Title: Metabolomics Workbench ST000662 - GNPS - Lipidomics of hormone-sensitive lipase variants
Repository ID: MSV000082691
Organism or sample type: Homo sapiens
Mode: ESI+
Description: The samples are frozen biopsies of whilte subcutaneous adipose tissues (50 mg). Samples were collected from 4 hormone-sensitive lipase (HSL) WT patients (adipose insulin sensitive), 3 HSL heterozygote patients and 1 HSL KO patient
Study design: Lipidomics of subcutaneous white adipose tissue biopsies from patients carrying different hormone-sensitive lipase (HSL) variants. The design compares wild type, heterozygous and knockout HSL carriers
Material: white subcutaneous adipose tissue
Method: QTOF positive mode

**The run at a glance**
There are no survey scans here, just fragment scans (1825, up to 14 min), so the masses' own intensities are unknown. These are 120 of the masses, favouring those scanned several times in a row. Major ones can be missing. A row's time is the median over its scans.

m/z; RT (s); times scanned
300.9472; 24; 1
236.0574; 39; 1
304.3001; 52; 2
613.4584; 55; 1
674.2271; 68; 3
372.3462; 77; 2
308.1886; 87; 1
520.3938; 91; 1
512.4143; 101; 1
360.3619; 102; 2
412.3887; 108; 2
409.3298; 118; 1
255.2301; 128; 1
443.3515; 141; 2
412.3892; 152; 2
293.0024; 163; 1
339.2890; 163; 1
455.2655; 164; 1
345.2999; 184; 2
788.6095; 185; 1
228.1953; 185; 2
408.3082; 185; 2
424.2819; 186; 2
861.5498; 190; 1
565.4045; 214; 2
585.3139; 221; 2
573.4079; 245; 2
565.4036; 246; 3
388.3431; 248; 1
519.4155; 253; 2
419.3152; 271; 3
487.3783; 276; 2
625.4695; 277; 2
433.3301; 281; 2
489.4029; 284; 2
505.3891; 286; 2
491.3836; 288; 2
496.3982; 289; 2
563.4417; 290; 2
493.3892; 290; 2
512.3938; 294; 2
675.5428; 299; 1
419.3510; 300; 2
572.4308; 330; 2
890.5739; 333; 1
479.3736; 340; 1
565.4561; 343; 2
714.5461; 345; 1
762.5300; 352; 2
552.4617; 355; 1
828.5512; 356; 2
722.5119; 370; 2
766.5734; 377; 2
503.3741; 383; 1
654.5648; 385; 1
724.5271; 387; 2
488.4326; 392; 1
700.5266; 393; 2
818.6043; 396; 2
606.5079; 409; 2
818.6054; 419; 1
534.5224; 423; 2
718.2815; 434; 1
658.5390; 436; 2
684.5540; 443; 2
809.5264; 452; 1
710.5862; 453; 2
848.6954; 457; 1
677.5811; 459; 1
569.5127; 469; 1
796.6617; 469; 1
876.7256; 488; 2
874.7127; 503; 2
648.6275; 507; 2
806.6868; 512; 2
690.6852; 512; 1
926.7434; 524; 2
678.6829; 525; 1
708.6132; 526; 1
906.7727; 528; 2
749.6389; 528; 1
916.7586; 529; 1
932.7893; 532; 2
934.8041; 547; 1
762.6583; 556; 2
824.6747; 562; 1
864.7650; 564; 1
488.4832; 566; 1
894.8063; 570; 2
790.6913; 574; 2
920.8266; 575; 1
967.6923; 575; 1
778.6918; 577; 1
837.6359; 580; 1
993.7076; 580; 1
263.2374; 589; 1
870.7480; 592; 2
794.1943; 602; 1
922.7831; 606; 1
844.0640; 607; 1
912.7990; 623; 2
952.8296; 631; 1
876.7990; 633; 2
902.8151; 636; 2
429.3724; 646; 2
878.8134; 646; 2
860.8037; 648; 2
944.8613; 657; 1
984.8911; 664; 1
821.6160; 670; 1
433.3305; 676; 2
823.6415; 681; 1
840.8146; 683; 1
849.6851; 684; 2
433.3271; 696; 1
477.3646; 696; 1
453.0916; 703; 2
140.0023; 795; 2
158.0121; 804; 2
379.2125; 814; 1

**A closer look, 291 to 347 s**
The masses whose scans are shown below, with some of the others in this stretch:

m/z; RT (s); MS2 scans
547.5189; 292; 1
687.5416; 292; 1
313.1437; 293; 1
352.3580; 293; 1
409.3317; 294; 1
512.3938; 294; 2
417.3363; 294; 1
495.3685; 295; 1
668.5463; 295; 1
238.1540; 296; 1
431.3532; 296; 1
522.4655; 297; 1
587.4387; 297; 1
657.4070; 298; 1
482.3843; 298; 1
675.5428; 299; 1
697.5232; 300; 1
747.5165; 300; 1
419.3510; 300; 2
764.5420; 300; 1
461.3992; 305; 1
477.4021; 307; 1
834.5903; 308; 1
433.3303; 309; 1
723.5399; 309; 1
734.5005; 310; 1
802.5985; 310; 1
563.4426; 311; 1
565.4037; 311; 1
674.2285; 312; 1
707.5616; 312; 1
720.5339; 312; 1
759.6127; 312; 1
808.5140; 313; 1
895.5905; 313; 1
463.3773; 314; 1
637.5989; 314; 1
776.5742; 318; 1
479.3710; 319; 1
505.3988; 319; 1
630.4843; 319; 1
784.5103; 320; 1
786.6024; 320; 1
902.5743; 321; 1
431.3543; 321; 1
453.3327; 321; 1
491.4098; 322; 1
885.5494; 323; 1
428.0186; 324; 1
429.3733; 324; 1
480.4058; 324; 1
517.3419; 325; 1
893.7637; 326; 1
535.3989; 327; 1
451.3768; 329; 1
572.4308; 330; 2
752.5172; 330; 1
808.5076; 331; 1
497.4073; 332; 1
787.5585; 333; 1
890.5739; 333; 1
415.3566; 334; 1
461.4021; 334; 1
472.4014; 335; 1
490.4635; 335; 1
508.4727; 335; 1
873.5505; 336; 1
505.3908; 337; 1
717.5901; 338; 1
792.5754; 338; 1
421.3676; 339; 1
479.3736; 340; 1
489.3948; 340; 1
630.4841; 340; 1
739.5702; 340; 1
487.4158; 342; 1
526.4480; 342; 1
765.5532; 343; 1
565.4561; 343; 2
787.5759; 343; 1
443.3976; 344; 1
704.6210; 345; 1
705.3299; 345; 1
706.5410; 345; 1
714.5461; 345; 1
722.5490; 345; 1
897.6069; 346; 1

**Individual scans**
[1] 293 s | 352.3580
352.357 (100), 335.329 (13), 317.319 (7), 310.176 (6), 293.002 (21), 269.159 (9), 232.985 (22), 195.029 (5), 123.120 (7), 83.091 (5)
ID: No annotation.

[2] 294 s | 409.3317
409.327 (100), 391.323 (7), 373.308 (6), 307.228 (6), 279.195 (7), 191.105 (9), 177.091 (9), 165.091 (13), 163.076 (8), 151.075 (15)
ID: Mass differences fit H2O to 391.323.

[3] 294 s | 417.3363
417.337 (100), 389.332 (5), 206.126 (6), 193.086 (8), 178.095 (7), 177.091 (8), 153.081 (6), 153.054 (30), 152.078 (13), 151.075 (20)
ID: Best ion formula, uncertain: C27H45O3+. (p = 0.70).
Peaks:
- 417.337 C27H45O3+ (precursor)
- 193.086 C11H13O3+
- 177.091 C11H13O2+
- 153.054 C8H9O3+
- 151.075 C9H11O2+

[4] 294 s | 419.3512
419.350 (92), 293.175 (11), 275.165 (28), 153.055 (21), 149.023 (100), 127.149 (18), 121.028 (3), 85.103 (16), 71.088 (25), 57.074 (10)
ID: Best ion formula, uncertain: C27H47O3+. This spectrum alone may not be enough to confirm it.

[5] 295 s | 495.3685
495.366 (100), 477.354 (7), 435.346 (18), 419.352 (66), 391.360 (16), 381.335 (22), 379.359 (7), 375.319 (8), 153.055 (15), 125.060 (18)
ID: Best ion formula, uncertain: C29H51O6+. (p = 0.56).
Peaks:
- 495.366 C29H51O6+ (precursor)
- 435.346 C27H47O4+ (loss of C2H4O2)
- 419.352 C27H47O3+ (loss of C2H4O3)
- 391.360 C26H47O2+
- 381.335 C24H45O3+
- 379.359 C25H47O2+
- 153.055 C8H9O3+
- 125.060 C7H9O2+

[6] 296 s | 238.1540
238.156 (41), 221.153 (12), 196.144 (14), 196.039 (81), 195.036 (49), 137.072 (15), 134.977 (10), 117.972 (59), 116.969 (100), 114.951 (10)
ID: Mass differences fit C2H2O to 196.144.

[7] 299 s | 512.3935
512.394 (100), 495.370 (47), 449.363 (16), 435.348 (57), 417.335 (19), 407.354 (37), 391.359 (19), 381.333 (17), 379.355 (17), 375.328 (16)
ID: Likely formula C29H50O6 ([M+NH4]+, ion C29H54NO6+). (p = 0.93).
Peaks:
- 512.394 C29H54NO6+ (precursor)
- 495.370 C29H51O6+ (loss of NH3)
- 449.363 C28H49O4+ (loss of CH5NO2)
- 435.348 C27H47O4+ (loss of C2H7NO2)
- 417.335 C27H45O3+
- 407.354 C26H47O3+
- 391.359 C26H47O2+
- 375.328 C25H43O2+

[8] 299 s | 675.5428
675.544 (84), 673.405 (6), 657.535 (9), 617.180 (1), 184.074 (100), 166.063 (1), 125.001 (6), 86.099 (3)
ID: Lipid: SM 32:1;O2 (C37H75N2O6P, [M+H]+). Only the total of carbons and double bonds is known.
Peaks:
- 675.544 C37H76N2O6P+ (precursor)
- 657.535 C37H74N2O5P+ (loss of H2O)
- 184.074 C5H15NO4P+
- 125.001 C2H6O4P+

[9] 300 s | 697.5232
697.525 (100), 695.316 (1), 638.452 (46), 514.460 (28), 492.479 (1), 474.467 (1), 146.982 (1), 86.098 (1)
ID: Comes out with scan 8, and the two masses fit one molecule, C37H75N2O6P, as [M+H]+ there and [M+Na]+ here. [M+Na]+ of SM 32:1;O2, C37H75N2O6P. (p = 0.96).
Peaks:
- 697.525 C37H75N2NaO6P+ (precursor)
- 638.452 C34H66NNaO6P+ (loss of C3H9N)

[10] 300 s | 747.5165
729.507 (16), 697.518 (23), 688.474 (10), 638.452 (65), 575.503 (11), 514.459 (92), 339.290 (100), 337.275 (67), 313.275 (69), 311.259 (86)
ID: Likely formula C40H75O10P ([M+H]+, ion C40H76O10P+). (p = 0.78).
Peaks:
- 729.507 C40H74O9P+ (loss of H2O)
- 575.503 C37H67O4+
- 339.290 C21H39O3+
- 337.275 C21H37O3+
- 313.275 C19H37O3+
- 311.259 C19H35O3+

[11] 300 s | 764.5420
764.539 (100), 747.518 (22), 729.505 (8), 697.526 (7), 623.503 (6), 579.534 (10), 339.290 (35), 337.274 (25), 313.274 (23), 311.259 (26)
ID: Elutes with scan 10, and together they fit one molecule, C40H75O10P, as [M+H]+ there and [M+NH4]+ here. The ion is then C40H79NO10P+.
Peaks:
- 764.539 C40H79NO10P+ (precursor)
- 747.518 C40H76O10P+ (loss of NH3)
- 729.505 C40H74O9P+ (loss of H2O + NH3)
- 623.503 C34H72O7P+
- 579.534 C37H71O4+
- 339.290 C21H39O3+
- 337.274 C21H37O3+
- 313.274 C19H37O3+
- 311.259 C19H35O3+

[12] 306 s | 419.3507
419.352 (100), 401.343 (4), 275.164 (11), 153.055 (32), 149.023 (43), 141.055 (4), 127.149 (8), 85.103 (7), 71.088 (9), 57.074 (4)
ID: Best ion formula, uncertain: C27H47O3+. Possibly formed in the source.

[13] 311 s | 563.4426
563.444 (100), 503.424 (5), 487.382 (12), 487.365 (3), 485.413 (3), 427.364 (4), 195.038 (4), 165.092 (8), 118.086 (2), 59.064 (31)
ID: Mass differences fit C2H4O2 to 503.424. Low-mass fragments fit 165.092 C10H13O2+, 118.086 C5H12NO2+.

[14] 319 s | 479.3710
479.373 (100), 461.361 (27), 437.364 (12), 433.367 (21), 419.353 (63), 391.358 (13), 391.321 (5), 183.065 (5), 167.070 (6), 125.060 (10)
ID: Likely formula C29H50O5 ([M+H]+, ion C29H51O5+). (p = 0.80).
Peaks:
- 479.373 C29H51O5+ (precursor)
- 461.361 C29H49O4+ (loss of H2O)
- 437.364 C27H49O4+ (loss of C2H2O)
- 433.367 C28H49O3+ (loss of CH2O2)
- 419.353 C27H47O3+ (loss of C2H4O2)
- 391.358 C26H47O2+ (loss of C3H4O3)
- 391.321 C25H43O3+ (loss of C4H8O2)
- 183.065 C9H11O4+
- 167.070 C9H11O3+
- 125.060 C7H9O2+

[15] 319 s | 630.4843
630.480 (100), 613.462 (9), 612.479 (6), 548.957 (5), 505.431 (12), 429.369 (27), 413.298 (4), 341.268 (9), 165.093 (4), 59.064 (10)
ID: Mass differences fit NH3 to 613.462, H2O to 612.479.

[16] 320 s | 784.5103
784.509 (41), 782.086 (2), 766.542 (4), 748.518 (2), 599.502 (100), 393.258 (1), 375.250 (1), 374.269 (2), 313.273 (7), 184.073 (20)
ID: Lipid: PS 36:4 (C42H74NO10P, [M+H]+).
Peaks:
- 784.509 C42H75NO10P+ (precursor)
- 599.502 C39H67O4+
- 313.273 C19H37O3+

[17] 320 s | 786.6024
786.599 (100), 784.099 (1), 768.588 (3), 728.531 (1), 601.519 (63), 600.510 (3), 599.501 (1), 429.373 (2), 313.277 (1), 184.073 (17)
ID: Best ion formula, uncertain: C44H85NO8P+. (p = 0.65).
Peaks:
- 786.599 C44H85NO8P+ (precursor)
- 768.588 C44H83NO7P+ (loss of H2O)
- 601.519 C39H69O4+
- 600.510 C35H71NO4P+
- 184.073 C5H15NO4P+

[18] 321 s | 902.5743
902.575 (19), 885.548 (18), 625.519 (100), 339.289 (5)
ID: Likely formula C47H81O13P ([M+NH4]+, ion C47H85NO13P+). (p = 1.00).
Peaks:
- 902.575 C47H85NO13P+ (precursor)
- 885.548 C47H82O13P+ (loss of NH3)
- 339.289 C21H39O3+

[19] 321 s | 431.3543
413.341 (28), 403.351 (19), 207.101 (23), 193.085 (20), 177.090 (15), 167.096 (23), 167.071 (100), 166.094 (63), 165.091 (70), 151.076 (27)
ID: Best ion formula, uncertain: C28H47O3+. A better scan would help confirm this. (p = 0.79).
Ranked candidates for C28H46O3 [M+H]+:
- CC(=CCC1=C(O)C(C)=C(C)C(=O)C1=O)CCCC(C)CCCC(C)CCCC(C)C 18%
- CC1=C(C)C2=C(CCC(C)(CCCC(C)CCCC(C)CCCC(C)C)O2)C(=O)C1=O 14%
- other 68%
Peaks:
- 413.341 C28H45O2+ (loss of H2O)
- 207.101 C12H15O3+
- 193.085 C11H13O3+
- 177.090 C11H13O2+
- 167.071 C9H11O3+
- 165.091 C10H13O2+
- 151.076 C9H11O2+

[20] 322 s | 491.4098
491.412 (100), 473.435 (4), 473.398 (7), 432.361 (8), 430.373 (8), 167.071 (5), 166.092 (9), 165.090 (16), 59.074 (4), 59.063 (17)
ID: Best ion formula, uncertain: C31H55O4+.

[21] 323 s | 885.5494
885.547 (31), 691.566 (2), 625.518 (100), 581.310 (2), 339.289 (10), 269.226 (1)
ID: Comes out with scan 18, and the two masses fit one molecule, C47H81O13P, as [M+NH4]+ there and [M+H]+ here. So this ion is probably C47H82O13P+.
Peaks:
- 885.547 C47H82O13P+ (precursor)
- 339.289 C21H39O3+

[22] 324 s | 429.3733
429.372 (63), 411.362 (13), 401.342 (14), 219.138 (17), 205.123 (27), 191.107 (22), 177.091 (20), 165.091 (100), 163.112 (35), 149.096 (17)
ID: The ion is C29H49O2+. (p = 0.99).
Peaks:
- 429.372 C29H49O2+ (precursor)
- 411.362 C29H47O+ (loss of H2O)
- 401.342 C27H45O2+ (loss of C2H4)
- 219.138 C14H19O2+
- 205.123 C13H17O2+
- 191.107 C12H15O2+
- 177.091 C11H13O2+
- 165.091 C10H13O2+
- 163.112 C11H15O+
- 149.096 C10H13O+

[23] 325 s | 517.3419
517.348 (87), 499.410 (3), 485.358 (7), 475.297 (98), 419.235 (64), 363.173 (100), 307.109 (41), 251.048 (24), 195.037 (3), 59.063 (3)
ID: Best ion formula, uncertain: C31H50O4P+. (p = 0.59).
Ranked candidates for C31H49O4P [M+H]+:
- CC(C)OP(=O)(Oc1ccc(C(C)(C)C)cc1C(C)(C)C)Oc1ccc(C(C)(C)C)cc1C(C)(C)C (in silico) 12%
- other 88%
Peaks:
- 517.348 C31H50O4P+ (precursor)
- 475.297 C28H44O4P+ (loss of C3H6)
- 419.235 C24H36O4P+ (loss of C7H14)
- 363.173 C20H28O4P+
- 307.109 C16H20O4P+
- 251.048 C12H12O4P+

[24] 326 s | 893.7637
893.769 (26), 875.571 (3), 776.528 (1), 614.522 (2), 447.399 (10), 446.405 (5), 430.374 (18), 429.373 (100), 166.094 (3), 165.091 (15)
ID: The ion is C58H101O6+. (p = 0.95).
Peaks:
- 893.769 C58H101O6+ (precursor)
- 447.399 C33H51+
- 429.373 C29H49O2+
- 165.091 C10H13O2+

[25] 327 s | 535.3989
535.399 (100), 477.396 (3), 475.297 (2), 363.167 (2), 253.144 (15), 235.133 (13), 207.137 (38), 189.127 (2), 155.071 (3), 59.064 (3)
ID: Best ion formula, uncertain: C32H55O6+. A better scan would help confirm this. (p = 0.84).
Peaks:
- 535.399 C32H55O6+ (precursor)
- 477.396 C30H53O4+ (loss of C2H2O2)
- 253.144 C14H21O4+
- 235.133 C14H19O3+
- 207.137 C13H19O2+
- 189.127 C13H17O+
- 155.071 C8H11O3+

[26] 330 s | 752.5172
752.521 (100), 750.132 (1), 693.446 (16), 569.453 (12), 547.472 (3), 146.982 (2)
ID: Likely formula C40H76NO8P ([M+Na]+, ion C40H76NNaO8P+). (p = 0.98).
Peaks:
- 752.521 C40H76NNaO8P+ (precursor)
- 693.446 C37H67NaO8P+ (loss of C3H9N)
- 146.982 C2H5NaO4P+

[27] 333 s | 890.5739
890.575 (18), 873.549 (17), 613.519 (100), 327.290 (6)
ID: Likely formula C46H81O13P ([M+NH4]+, ion C46H85NO13P+). (p = 0.99).
Peaks:
- 890.575 C46H85NO13P+ (precursor)
- 873.549 C46H82O13P+ (loss of NH3)
- 613.519 C40H69O4+
- 327.290 C20H39O3+

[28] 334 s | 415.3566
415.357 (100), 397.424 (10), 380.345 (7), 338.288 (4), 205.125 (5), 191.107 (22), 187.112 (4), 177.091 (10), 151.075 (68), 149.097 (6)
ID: The ion is C28H47O2+. A better scan would help confirm this. (p = 0.93).
Ranked candidates for C28H46O2 [M+H]+:
- CC(C)=CCCC(C)CCCC(C)CCCC1(C)CCc2cc(O)c(C)c(C)c2O1 12%
- CC(C)=CCCC(C)CCCC(C)CCCC1(C)CCc2c(C)c(O)cc(C)c2O1 6%
- other 82%
Peaks:
- 415.357 C28H47O2+ (precursor)
- 191.107 C12H15O2+
- 187.112 C13H15O+
- 177.091 C11H13O2+
- 151.075 C9H11O2+
- 149.097 C10H13O+

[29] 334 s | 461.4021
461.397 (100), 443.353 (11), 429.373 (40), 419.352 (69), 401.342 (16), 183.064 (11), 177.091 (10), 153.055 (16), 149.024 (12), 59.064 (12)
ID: Unknown.

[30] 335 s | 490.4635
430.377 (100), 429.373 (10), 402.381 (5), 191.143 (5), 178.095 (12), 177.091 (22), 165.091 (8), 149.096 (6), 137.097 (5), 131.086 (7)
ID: Best ion formula, uncertain: C32H60NO2+. Another ion of the same compound would help confirm this.

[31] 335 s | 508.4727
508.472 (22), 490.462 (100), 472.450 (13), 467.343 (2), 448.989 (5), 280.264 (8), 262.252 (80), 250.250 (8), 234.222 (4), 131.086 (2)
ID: A weak lead: Cer 32:2;O2, C32H61NO3, [M+H]+. (p = 0.67).
Peaks:
- 508.472 C32H62NO3+ (precursor)
- 490.462 C32H60NO2+ (loss of H2O)
- 472.450 C32H58NO+ (loss of 2 H2O)
- 280.264 C18H34NO+
- 262.252 C18H32N+

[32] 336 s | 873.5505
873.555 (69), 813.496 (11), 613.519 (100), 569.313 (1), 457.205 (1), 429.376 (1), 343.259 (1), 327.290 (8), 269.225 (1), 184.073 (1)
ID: Comes out with scan 27, and together they fit one molecule, C46H81O13P, as [M+NH4]+ there and [M+H]+ here. That would make the ion C46H82O13P+.
Peaks:
- 873.555 C46H82O13P+ (precursor)
- 813.496 C43H74O12P+ (loss of C3H8O)
- 613.519 C40H69O4+
- 327.290 C20H39O3+

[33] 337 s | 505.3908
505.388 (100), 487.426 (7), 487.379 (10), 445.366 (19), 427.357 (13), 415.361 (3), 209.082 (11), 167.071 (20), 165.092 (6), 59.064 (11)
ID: Ranked ion formulas (unconfirmed): C31H53O5+ 0.64. Assuming C31H53O5+: peaks explained: 487.379 C31H51O4+, 445.366 C29H49O3+, 427.357 C29H47O2+, 209.082 C11H13O4+, 167.071 C9H11O3+, 165.092 C10H13O2+.

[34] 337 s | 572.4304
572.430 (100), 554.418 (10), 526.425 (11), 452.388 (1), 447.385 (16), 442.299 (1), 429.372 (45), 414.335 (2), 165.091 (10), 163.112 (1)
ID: Precursor ion composition C35H58NO5+; no structure assigned.
Peaks:
- 572.430 C35H58NO5+ (precursor)
- 554.418 C35H56NO4+ (loss of H2O)
- 526.425 C34H56NO3+ (loss of CH2O2)
- 447.385 C29H51O3+
- 429.372 C29H49O2+
- 165.091 C10H13O2+

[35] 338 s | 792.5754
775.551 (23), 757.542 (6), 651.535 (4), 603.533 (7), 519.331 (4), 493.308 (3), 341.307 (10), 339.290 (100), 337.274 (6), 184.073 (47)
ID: The ion is C42H83NO10P+. (p = 0.98). Class: Glycerophospholipids.
Peaks:
- 775.551 C42H80O10P+ (loss of NH3)
- 757.542 C42H78O9P+ (loss of H2O + NH3)
- 651.535 C36H76O7P+
- 603.533 C39H71O4+
- 519.331 C23H52O10P+
- 341.307 C21H41O3+
- 339.290 C21H39O3+
- 337.274 C21H37O3+
- 184.073 C5H15NO4P+

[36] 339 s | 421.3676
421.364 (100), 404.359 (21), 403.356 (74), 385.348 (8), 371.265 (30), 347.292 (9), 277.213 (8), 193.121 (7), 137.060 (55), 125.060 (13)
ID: Mass differences fit 2 H2O to 385.348.

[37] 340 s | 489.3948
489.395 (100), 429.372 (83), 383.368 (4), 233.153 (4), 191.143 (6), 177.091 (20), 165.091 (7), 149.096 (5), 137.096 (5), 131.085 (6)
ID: The ion is C31H53O4+. (p = 0.98).
Peaks:
- 489.395 C31H53O4+ (precursor)
- 429.372 C29H49O2+ (loss of C2H4O2)
- 383.368 C28H47+
- 233.153 C15H21O2+
- 191.143 C13H19O+
- 177.091 C11H13O2+
- 165.091 C10H13O2+
- 149.096 C10H13O+
- 137.096 C9H13O+
- 131.085 C10H11+

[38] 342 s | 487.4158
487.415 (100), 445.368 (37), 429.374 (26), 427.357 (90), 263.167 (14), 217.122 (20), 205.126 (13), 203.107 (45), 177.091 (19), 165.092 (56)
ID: Best ion formula, uncertain: C32H55O3+. (p = 0.80).
Ranked candidates for C32H54O3 [M+H]+:
- C=CCOCc1c(O)c(C)c(C)c2c1CCC(C)(CCCC(C)CCCC(C)CCCC(C)C)O2 21%
- Cc1c(C)c2c(c(C)c1OCC1CO1)CCC(C)(CCCC(C)CCCC(C)CCCC(C)C)O2 19%
- Cc1c(C)c2c(c(C)c1O)CC(CC1CO1)C(C)(CCCC(C)CCCC(C)CCCC(C)C)O2 8%
- Cc1c(C)c2c(c(C)c1O)CC(OC1CC1)C(C)(CCCC(C)CCCC(C)CCCC(C)C)O2 6%
- other 46%
Peaks:
- 487.415 C32H55O3+ (precursor)
- 445.368 C29H49O3+ (loss of C3H6)
- 429.374 C29H49O2+ (loss of C3H6O)
- 427.357 C29H47O2+ (loss of C3H8O)
- 217.122 C14H17O2+
- 203.107 C13H15O2+
- 177.091 C11H13O2+
- 165.092 C10H13O2+

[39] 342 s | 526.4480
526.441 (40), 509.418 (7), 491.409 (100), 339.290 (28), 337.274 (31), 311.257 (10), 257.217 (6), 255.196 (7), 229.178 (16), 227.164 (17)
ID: Fragments are those of a diacylglycerol. Mass fits DG 28:2, C31H56O5, as [M+NH4]+.
Peaks:
- 509.418 C31H57O5+ (loss of NH3)
- 491.409 C31H55O4+ (loss of H2O + NH3)
- 339.290 C21H39O3+
- 337.274 C21H37O3+
- 311.257 C19H35O3+
- 255.196 C15H27O3+
- 227.164 C13H23O3+

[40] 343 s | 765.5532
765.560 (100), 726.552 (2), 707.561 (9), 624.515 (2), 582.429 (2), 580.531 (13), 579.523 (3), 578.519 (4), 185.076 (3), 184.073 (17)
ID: A weak lead: SM 38:6;O3, C43H77N2O7P, [M+H]+. (p = 0.52).
Peaks:
- 765.560 C43H78N2O7P+ (precursor)
- 624.515 C37H71NO4P+
- 582.429 C33H61NO5P+
- 580.531 C36H70NO4+
- 184.073 C5H15NO4P+

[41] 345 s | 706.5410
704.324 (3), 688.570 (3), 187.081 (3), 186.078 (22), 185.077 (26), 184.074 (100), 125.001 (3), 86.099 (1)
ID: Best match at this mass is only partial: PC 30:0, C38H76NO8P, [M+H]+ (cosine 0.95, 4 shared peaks).

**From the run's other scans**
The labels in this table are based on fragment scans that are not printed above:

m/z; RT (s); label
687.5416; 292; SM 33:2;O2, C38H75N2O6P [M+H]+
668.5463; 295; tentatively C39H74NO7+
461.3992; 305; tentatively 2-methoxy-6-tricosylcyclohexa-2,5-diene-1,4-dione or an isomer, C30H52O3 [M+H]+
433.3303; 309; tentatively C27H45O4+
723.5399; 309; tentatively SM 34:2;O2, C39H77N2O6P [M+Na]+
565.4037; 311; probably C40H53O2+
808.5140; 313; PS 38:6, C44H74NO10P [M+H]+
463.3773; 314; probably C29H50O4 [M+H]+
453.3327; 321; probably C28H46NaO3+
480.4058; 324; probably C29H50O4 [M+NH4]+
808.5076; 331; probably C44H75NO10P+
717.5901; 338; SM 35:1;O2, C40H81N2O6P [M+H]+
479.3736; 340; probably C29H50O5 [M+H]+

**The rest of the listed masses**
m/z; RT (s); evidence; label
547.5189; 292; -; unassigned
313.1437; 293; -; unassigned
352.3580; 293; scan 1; unassigned
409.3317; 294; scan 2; unassigned
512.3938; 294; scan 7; probably C29H50O6 [M+NH4]+
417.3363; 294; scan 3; tentatively C27H45O3+
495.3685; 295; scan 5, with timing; probably [M+H]+ of the molecule that gives 512.3938 (C29H50O6)
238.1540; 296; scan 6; unassigned
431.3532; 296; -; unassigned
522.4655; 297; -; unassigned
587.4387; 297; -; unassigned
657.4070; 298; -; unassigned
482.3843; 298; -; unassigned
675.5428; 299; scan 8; SM 32:1;O2, C37H75N2O6P [M+H]+
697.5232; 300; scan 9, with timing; probably [M+Na]+ of the molecule that gives 675.5428 (SM 32:1;O2)
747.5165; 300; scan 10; probably C40H75O10P [M+H]+
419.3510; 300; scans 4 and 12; tentatively C27H47O3+
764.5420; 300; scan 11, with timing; probably [M+NH4]+ of the molecule that gives 747.5165 (C40H75O10P)
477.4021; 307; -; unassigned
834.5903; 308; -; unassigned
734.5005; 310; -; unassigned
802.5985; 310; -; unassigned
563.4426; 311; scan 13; unassigned
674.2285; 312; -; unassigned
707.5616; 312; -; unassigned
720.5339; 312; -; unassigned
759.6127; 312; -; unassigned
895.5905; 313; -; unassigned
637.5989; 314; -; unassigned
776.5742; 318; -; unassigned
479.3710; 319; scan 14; probably C29H50O5 [M+H]+
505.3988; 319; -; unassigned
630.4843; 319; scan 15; unassigned
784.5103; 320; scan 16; PS 36:4, C42H74NO10P [M+H]+
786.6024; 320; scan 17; tentatively C44H85NO8P+
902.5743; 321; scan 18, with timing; probably [M+NH4]+ of the molecule that gives 885.5494 (C47H81O13P)
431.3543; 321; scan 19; tentatively C28H47O3+
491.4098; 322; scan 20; tentatively C31H55O4+
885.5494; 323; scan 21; probably C47H81O13P [M+H]+
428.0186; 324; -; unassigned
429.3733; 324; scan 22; C29H49O2+
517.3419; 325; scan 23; tentatively C31H50O4P+
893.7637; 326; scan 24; C58H101O6+
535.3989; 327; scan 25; tentatively C32H55O6+
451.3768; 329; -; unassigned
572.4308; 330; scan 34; C35H58NO5+
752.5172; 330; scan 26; probably C40H76NO8P [M+Na]+
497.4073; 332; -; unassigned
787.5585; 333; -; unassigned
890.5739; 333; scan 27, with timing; probably [M+NH4]+ of the molecule that gives 873.5505 (C46H81O13P)
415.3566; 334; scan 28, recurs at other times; probably C28H47O2+ (perhaps background, or a peak's tail)
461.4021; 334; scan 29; unassigned
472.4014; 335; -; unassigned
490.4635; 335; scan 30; tentatively C32H60NO2+
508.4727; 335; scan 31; tentatively Cer 32:2;O2, C32H61NO3 [M+H]+
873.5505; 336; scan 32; probably C46H81O13P [M+H]+
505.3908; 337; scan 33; unassigned
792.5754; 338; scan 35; C42H83NO10P+
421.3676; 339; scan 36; unassigned
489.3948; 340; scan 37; C31H53O4+
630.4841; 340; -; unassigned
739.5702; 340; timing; probably [M+Na]+ of the molecule that gives 717.5901 (SM 35:1;O2)
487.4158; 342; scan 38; tentatively C32H55O3+
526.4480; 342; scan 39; DG 28:2, C31H56O5 [M+NH4]+
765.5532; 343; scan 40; tentatively SM 38:6;O3, C43H77N2O7P [M+H]+
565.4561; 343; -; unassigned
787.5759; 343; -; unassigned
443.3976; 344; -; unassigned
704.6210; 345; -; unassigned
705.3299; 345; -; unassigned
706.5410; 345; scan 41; unassigned
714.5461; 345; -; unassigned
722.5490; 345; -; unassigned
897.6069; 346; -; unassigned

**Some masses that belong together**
- At 294 s, 2 masses probably come from one molecule, C29H50O6: 512.3938 [M+NH4]+ and 495.3685 [M+H]+.
- At 299 s, 2 masses probably come from one molecule, SM 32:1;O2 (C37H75N2O6P): 675.5428 [M+H]+ and 697.5232 [M+Na]+.
- At 300 s, 2 masses probably come from one molecule, C40H75O10P: 747.5165 [M+H]+ and 764.5420 [M+NH4]+.
- At 323 s, 2 masses probably come from one molecule, C47H81O13P: 885.5494 [M+H]+ and 902.5743 [M+NH4]+.
- At 336 s, 2 masses probably come from one molecule, C46H81O13P: 873.5505 [M+H]+ and 890.5739 [M+NH4]+.
- At 338 s, 2 masses probably come from one molecule, SM 35:1;O2 (C40H81N2O6P): 717.5901 [M+H]+ and 739.5702 [M+Na]+.